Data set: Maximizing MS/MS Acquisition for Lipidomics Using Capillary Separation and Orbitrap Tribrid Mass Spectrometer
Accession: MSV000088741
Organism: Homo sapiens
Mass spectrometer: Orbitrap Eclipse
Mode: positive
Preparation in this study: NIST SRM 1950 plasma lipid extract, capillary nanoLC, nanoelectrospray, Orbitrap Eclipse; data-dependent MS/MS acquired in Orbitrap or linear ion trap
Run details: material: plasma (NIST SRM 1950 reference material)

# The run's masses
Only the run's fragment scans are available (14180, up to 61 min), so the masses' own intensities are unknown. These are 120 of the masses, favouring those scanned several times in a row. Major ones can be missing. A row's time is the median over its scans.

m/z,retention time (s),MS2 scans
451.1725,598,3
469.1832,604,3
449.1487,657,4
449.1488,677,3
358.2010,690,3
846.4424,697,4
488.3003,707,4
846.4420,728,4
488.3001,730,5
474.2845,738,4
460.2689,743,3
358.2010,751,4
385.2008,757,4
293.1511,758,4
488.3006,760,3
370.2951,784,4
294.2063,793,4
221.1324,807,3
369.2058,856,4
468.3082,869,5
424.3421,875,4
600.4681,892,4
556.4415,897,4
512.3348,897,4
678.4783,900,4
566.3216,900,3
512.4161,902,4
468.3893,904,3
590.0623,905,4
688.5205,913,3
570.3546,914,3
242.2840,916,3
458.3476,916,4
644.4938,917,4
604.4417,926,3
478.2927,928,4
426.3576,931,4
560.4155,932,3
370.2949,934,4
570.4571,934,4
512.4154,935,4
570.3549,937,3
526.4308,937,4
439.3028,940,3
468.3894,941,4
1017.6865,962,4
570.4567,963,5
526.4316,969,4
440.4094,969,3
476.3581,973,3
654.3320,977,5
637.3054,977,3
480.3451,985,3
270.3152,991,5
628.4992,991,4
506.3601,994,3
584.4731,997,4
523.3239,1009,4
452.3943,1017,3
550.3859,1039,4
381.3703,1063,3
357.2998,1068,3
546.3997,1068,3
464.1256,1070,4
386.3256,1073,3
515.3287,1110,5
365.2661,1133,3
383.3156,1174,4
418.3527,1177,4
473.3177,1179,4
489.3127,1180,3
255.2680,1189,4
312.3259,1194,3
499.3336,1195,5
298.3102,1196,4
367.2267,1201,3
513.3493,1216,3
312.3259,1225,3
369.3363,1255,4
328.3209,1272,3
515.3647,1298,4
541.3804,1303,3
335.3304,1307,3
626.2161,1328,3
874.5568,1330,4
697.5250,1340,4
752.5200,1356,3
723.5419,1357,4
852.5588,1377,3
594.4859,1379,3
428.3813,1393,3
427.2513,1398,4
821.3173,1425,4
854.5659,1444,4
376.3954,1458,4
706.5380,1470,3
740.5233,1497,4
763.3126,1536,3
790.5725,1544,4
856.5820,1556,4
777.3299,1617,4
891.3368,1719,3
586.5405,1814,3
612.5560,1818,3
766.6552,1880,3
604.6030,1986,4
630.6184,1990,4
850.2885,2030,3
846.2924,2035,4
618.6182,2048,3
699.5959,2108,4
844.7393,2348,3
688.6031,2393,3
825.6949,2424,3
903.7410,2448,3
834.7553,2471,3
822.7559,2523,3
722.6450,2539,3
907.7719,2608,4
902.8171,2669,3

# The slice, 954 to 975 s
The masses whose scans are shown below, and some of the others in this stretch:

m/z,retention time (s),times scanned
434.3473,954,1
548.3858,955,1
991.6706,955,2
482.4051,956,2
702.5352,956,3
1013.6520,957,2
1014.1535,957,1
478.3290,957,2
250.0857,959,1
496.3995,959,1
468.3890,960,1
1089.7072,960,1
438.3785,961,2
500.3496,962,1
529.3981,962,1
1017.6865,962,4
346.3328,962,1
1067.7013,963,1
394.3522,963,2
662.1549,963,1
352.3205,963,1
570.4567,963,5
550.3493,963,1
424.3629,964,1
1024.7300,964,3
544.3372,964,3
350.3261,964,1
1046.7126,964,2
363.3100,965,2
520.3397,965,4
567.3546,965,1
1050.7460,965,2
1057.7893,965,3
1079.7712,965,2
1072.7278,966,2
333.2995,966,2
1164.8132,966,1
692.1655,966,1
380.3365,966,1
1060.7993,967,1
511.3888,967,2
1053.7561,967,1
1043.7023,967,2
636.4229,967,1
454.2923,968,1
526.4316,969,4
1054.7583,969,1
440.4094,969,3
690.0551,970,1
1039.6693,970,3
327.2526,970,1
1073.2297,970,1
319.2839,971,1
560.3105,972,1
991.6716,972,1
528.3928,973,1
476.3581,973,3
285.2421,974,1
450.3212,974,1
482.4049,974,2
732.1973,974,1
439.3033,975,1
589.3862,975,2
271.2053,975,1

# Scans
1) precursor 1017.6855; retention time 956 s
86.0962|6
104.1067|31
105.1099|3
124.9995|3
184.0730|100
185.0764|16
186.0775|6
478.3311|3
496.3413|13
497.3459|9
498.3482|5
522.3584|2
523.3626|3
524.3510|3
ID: Low-mass fragments fit 104.1067 C5H14NO+, 86.0962 C5H12N+. Commonly read as 104.1067 (choline), though other structures fit.

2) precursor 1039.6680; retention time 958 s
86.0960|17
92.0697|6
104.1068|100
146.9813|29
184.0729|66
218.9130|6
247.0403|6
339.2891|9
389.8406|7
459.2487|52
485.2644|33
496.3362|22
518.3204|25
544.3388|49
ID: Tentatively the lipid LPC 18:2 (C26H50NO7P, [2M+H]+). This ion alone may not settle the call.
Assigned peaks: 339.2891: C21H39O3+; 184.0729: C5H15NO4P+; 104.1068: C5H14NO+; 92.0697: C3H10NO2+; 86.0960: C5H12N+

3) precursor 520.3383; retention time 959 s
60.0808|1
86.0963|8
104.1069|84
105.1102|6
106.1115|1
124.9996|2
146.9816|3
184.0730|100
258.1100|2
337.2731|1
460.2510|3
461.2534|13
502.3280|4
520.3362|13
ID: Tentatively the lipid LPC 18:2 (C26H50NO7P, [M+H]+).
Assigned peaks: 520.3362: precursor; 502.3280: C26H49NO6P+ loss of H2O; 184.0730: C5H15NO4P+; 104.1069: C5H14NO+; 86.0963: C5H12N+

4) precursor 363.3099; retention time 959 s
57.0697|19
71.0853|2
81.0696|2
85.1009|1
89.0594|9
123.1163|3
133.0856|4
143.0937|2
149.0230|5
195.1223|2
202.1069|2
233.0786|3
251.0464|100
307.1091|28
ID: Best ion formula, uncertain: C20H43O5+. Much of the strong signal is not assigned to this ion.

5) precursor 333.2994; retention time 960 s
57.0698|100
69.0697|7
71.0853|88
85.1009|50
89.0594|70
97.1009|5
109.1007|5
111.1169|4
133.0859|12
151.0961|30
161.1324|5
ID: [M+H]+ of C19H40O4; a weak lead is 2-[2-(2-tridecoxyethoxy)ethoxy]ethanol, CCCCCCCCCCCCCOCCOCCOCCO or something close to it. Class: Organooxygen compounds.
Assigned peaks: 161.1324: C12H17+; 151.0961: C6H15O4+; 111.1169: C8H15+; 109.1007: C8H13+; 97.1009: C7H13+; 85.1009: C6H13+; 71.0853: C5H11+; 69.0697: C5H9+; 57.0698: C4H9+

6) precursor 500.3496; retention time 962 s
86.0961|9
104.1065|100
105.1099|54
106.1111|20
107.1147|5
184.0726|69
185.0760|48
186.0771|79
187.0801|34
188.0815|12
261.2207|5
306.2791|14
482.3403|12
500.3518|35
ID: Low-mass fragments fit 104.1065 C5H14NO+, 86.0961 C5H12N+. Commonly read as 104.1065 (choline), though other structures fit.

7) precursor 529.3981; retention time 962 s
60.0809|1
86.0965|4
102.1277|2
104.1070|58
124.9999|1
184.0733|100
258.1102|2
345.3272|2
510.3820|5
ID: Low-mass fragments fit 104.1070 C5H14NO+. Commonly read as 104.1070 (choline), though other structures fit. Tentative formulas, best first: C25H58N2O7P+ 0.28.

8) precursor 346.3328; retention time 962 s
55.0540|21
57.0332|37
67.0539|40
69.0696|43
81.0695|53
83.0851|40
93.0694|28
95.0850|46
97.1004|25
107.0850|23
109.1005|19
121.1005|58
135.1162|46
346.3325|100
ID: Low-mass fragments fit 135.1162 C10H15+, 121.1005 C9H13+, 109.1005 C8H13+, 107.0850 C8H11+, 97.1004 C7H13+, 95.0850 C7H11+, 93.0694 C7H9+, 83.0851 C6H11+, 81.0695 C6H9+, 69.0696 C5H9+, 67.0539 C5H7+, 57.0332 C3H5O+, 55.0540 C4H7+. Tentative formulas, best first: C20H44NO3+ 0.42.

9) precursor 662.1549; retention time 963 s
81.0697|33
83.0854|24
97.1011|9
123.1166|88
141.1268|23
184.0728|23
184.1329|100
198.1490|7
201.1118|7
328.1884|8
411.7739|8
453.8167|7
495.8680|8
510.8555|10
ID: Low-mass fragments fit 141.1268 C9H17O+, 123.1166 C9H15+, 97.1011 C7H13+, 83.0854 C6H11+, 81.0697 C6H9+. Tentative formulas, best first: C26H32NO19+ 0.26.

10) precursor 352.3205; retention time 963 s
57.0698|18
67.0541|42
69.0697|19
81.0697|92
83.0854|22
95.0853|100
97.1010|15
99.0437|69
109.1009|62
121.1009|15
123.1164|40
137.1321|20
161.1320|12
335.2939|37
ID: Likely formula C22H38O2 ([M+NH4]+, ion C22H42NO2+). Class: Fatty Acyls.
Assigned peaks: 335.2939: C22H39O2+ loss of NH3; 161.1320: C12H17+; 137.1321: C10H17+; 123.1164: C9H15+; 121.1009: C9H13+; 109.1009: C8H13+; 99.0437: C5H7O2+; 97.1010: C7H13+; 95.0853: C7H11+; 83.0854: C6H11+; 81.0697: C6H9+; 69.0697: C5H9+; 67.0541: C5H7+; 57.0698: C4H9+

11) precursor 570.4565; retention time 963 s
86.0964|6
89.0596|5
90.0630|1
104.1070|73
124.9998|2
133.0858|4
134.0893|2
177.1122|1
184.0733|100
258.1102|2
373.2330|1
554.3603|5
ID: Low-mass fragments fit 104.1070 C5H14NO+, 86.0964 C5H12N+. Commonly read as 104.1070 (choline), though other structures fit.

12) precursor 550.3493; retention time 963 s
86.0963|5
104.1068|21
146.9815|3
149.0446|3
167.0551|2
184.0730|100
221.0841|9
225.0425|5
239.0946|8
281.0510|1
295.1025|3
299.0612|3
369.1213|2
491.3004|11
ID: Likely formula C27H52NO8P ([M+H]+, ion C27H53NO8P+). Class: Glycerophospholipids.
Assigned peaks: 184.0730: C5H15NO4P+; 104.1068: C5H14NO+; 86.0963: C5H12N+
Chance of each structure for C27H53NO8P [M+H]+: CCCCCCCCC=CCCCCCCCC(=O)OCC(COP(=O)(O)OCC[N+](C)(C)C)OC=O: 0.18; CCCCCCCCC=CCCCCCCCC(=O)OC(COC=O)COP(=O)(O)OCC[N+](C)(C)C: 0.06; none of these: 0.76

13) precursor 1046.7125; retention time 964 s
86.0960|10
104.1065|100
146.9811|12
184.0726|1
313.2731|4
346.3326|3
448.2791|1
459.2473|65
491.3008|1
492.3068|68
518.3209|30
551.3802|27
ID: Low-mass fragments fit 104.1065 C5H14NO+, 86.0960 C5H12N+. Commonly read as 104.1065 (choline), though other structures fit.

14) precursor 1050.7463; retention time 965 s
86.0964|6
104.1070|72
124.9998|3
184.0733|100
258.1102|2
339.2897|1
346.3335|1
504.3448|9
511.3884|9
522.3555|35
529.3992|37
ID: Low-mass fragments fit 104.1070 C5H14NO+, 86.0964 C5H12N+. Commonly read as 104.1070 (choline), though other structures fit.

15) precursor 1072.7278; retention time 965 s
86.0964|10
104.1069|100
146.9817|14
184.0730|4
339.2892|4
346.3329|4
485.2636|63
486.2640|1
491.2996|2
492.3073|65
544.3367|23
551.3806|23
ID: Low-mass fragments fit 104.1069 C5H14NO+, 86.0964 C5H12N+. Commonly read as 104.1069 (choline), though other structures fit.

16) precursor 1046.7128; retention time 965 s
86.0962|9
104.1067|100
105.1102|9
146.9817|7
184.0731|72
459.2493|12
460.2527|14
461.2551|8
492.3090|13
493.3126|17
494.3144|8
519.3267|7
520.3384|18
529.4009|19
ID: Low-mass fragments fit 104.1067 C5H14NO+, 86.0962 C5H12N+. Commonly read as 104.1067 (choline), though other structures fit.

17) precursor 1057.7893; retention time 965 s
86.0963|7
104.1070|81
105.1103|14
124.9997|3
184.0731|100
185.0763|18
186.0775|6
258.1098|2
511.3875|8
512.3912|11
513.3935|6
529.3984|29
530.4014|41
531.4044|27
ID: Low-mass fragments fit 104.1070 C5H14NO+, 86.0963 C5H12N+. Commonly read as 104.1070 (choline), though other structures fit.

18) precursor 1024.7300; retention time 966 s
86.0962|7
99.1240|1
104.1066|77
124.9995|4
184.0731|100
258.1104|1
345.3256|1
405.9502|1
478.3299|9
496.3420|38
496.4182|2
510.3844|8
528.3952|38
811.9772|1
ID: Low-mass fragments fit 104.1066 C5H14NO+, 86.0962 C5H12N+. Commonly read as 104.1066 (choline), though other structures fit.

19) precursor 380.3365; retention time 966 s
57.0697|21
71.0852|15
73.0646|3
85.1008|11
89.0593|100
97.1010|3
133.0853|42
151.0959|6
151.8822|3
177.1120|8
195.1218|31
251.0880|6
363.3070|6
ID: Likely 3,6,9,12-Tetraoxatetracosan-1-ol, CCCCCCCCCCCCOCCOCCOCCOCCO or a close isomer (C20H42O5, [M+NH4]+). Class: Organooxygen compounds.
Assigned peaks: 195.1218: C8H19O5+; 151.0959: C6H15O4+; 85.1008: C6H13+; 71.0852: C5H11+; 57.0697: C4H9+

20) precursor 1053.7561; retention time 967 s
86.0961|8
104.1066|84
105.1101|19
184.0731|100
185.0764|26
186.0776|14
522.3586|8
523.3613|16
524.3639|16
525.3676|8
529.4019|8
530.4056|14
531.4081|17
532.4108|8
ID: Low-mass fragments fit 104.1066 C5H14NO+, 86.0961 C5H12N+. Commonly read as 104.1066 (choline), though other structures fit.

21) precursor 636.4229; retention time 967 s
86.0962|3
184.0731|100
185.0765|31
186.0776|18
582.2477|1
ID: Likely the lipid PC 24:1;O (C32H62NO9P, [M+H]+).
Assigned peaks: 184.0731: C5H15NO4P+

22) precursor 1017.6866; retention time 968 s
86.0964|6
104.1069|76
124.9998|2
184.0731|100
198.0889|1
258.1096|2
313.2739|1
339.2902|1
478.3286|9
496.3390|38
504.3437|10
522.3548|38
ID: Low-mass fragments fit 104.1069 C5H14NO+, 86.0964 C5H12N+. Commonly read as 104.1069 (choline), though other structures fit.

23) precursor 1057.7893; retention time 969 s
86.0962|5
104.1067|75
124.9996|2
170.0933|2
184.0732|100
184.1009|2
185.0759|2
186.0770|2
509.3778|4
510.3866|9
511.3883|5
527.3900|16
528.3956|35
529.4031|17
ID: Low-mass fragments fit 104.1067 C5H14NO+, 86.0962 C5H12N+. Commonly read as 104.1067 (choline), though other structures fit.

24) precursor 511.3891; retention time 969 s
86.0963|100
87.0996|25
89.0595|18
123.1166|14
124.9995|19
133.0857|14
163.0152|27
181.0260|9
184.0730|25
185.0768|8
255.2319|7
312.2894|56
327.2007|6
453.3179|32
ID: Low-mass fragments fit 133.0857 C6H13O3+, 123.1166 C9H15+, 89.0595 C4H9O2+, 86.0963 C5H12N+. Commonly read as 89.0595 (polyethylene glycol unit), though other structures fit.

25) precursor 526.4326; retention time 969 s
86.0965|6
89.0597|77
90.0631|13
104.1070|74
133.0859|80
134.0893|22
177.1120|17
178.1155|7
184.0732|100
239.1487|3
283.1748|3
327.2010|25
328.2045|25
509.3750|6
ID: Low-mass fragments fit 133.0859 C6H13O3+, 104.1070 C5H14NO+, 89.0597 C4H9O2+, 86.0965 C5H12N+. Commonly read as 133.0859 (polyethylene glycol unit), 104.1070 (choline), 89.0597 (polyethylene glycol unit), though other structures fit.

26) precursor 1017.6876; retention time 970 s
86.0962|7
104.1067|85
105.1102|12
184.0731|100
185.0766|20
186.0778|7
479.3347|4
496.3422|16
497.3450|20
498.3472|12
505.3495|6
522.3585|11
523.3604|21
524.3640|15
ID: Low-mass fragments fit 104.1067 C5H14NO+, 86.0962 C5H12N+. Commonly read as 104.1067 (choline), though other structures fit.

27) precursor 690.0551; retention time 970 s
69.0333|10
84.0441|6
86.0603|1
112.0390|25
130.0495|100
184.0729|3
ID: Low-mass fragments fit 130.0495 C5H8NO3+, 112.0390 C5H6NO2+, 84.0441 C4H6NO+, 69.0333 C4H5O+. Tentative formulas, best first: C26H21NNaO20+ 0.19; C21H25NO23P+ 0.18.

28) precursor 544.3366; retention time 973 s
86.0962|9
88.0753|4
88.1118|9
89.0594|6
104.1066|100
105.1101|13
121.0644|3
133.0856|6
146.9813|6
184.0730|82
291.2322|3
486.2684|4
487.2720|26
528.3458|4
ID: Likely formula C26H52NO7P ([M+Na]+, ion C26H52NNaO7P+). Class: Glycerophospholipids.
Assigned peaks: 146.9813: C2H5NaO4P+; 104.1066: C5H14NO+; 88.1118: C5H14N+; 86.0962: C5H12N+

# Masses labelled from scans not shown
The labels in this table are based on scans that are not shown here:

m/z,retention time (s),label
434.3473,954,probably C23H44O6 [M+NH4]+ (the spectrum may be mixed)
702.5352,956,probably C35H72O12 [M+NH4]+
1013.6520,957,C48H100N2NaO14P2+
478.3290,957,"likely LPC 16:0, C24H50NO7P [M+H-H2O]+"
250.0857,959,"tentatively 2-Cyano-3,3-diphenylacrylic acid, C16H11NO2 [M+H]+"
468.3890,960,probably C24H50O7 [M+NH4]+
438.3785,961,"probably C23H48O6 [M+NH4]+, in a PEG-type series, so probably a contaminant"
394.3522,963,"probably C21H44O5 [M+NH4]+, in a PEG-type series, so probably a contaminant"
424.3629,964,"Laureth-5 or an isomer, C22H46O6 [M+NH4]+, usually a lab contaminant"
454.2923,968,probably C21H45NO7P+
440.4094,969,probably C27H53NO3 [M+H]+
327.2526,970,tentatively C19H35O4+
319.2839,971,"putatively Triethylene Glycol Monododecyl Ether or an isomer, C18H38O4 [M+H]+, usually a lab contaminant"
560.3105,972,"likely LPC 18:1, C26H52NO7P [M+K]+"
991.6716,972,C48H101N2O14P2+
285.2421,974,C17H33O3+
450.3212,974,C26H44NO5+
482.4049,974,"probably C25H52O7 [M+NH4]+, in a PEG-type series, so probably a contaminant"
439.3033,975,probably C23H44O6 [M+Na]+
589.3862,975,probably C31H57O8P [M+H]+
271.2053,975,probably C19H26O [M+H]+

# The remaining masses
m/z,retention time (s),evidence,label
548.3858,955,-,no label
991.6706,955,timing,probably [2M+H]+ of the molecule that gives 478.3290 (likely LPC 16:0)
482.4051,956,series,"likely a PEG-type polymer or detergent, in a series 44.026 Da apart in neutral mass"
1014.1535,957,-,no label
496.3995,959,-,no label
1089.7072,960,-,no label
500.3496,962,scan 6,no label
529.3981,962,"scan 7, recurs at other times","no label (perhaps background, or a peak's tail)"
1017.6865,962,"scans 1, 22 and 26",no label
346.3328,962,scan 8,no label
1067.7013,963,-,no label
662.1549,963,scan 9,no label
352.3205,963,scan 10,probably C22H38O2 [M+NH4]+
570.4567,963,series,"likely a PEG-type polymer or detergent, in a series 44.026 Da apart in neutral mass"
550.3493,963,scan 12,probably C27H52NO8P [M+H]+
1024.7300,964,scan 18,no label
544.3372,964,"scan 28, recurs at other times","probably C26H52NO7P [M+Na]+ (perhaps background, or a peak's tail)"
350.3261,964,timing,"probably [M+NH4]+ of the molecule that gives 333.2995 (tentatively 2-[2-(2-tridecoxyethoxy)ethoxy]ethanol or an isomer), usually a lab contaminant"
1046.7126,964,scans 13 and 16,no label
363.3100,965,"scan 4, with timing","probably [M+H]+ of the molecule that gives 380.3365 (likely 3,6,9,12-Tetraoxatetracosan-1-ol or an isomer), usually a lab contaminant"
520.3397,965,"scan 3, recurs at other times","tentatively LPC 18:2, C26H50NO7P [M+H]+ (perhaps background, or a peak's tail)"
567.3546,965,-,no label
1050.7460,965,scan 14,no label
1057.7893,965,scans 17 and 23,no label
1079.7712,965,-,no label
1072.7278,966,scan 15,no label
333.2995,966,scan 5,"tentatively 2-[2-(2-tridecoxyethoxy)ethoxy]ethanol or an isomer, C19H40O4 [M+H]+, usually a lab contaminant"
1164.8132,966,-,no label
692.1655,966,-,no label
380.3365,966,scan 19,"likely 3,6,9,12-Tetraoxatetracosan-1-ol or an isomer, C20H42O5 [M+NH4]+, usually a lab contaminant"
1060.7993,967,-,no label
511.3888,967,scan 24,no label
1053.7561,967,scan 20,no label
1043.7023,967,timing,probably [2M+H]+ of the molecule that gives 560.3105 (likely LPC 18:1)
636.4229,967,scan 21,"likely PC 24:1;O, C32H62NO9P [M+H]+"
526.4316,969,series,"likely a PEG-type polymer or detergent, in a series 44.026 Da apart in neutral mass"
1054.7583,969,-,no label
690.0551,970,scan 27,no label
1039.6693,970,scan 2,"tentatively LPC 18:2, C26H50NO7P [2M+H]+"
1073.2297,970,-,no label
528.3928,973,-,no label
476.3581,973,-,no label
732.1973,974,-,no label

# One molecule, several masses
- At 957 s, 2 masses probably come from one molecule, likely LPC 16:0 (C24H50NO7P): 478.3290 [M+H-H2O]+ and 991.6706 [2M+H]+.
- At 966 s, 2 masses probably come from one molecule, tentatively 2-[2-(2-tridecoxyethoxy)ethoxy]ethanol or an isomer (C19H40O4), usually a lab contaminant: 333.2995 [M+H]+ and 350.3261 [M+NH4]+.
- At 966 s, 2 masses probably come from one molecule, likely 3,6,9,12-Tetraoxatetracosan-1-ol or an isomer (C20H42O5), usually a lab contaminant: 380.3365 [M+NH4]+ and 363.3100 [M+H]+.
- At 972 s, 2 masses probably come from one molecule, likely LPC 18:1 (C26H52NO7P): 560.3105 [M+K]+ and 1043.7023 [2M+H]+.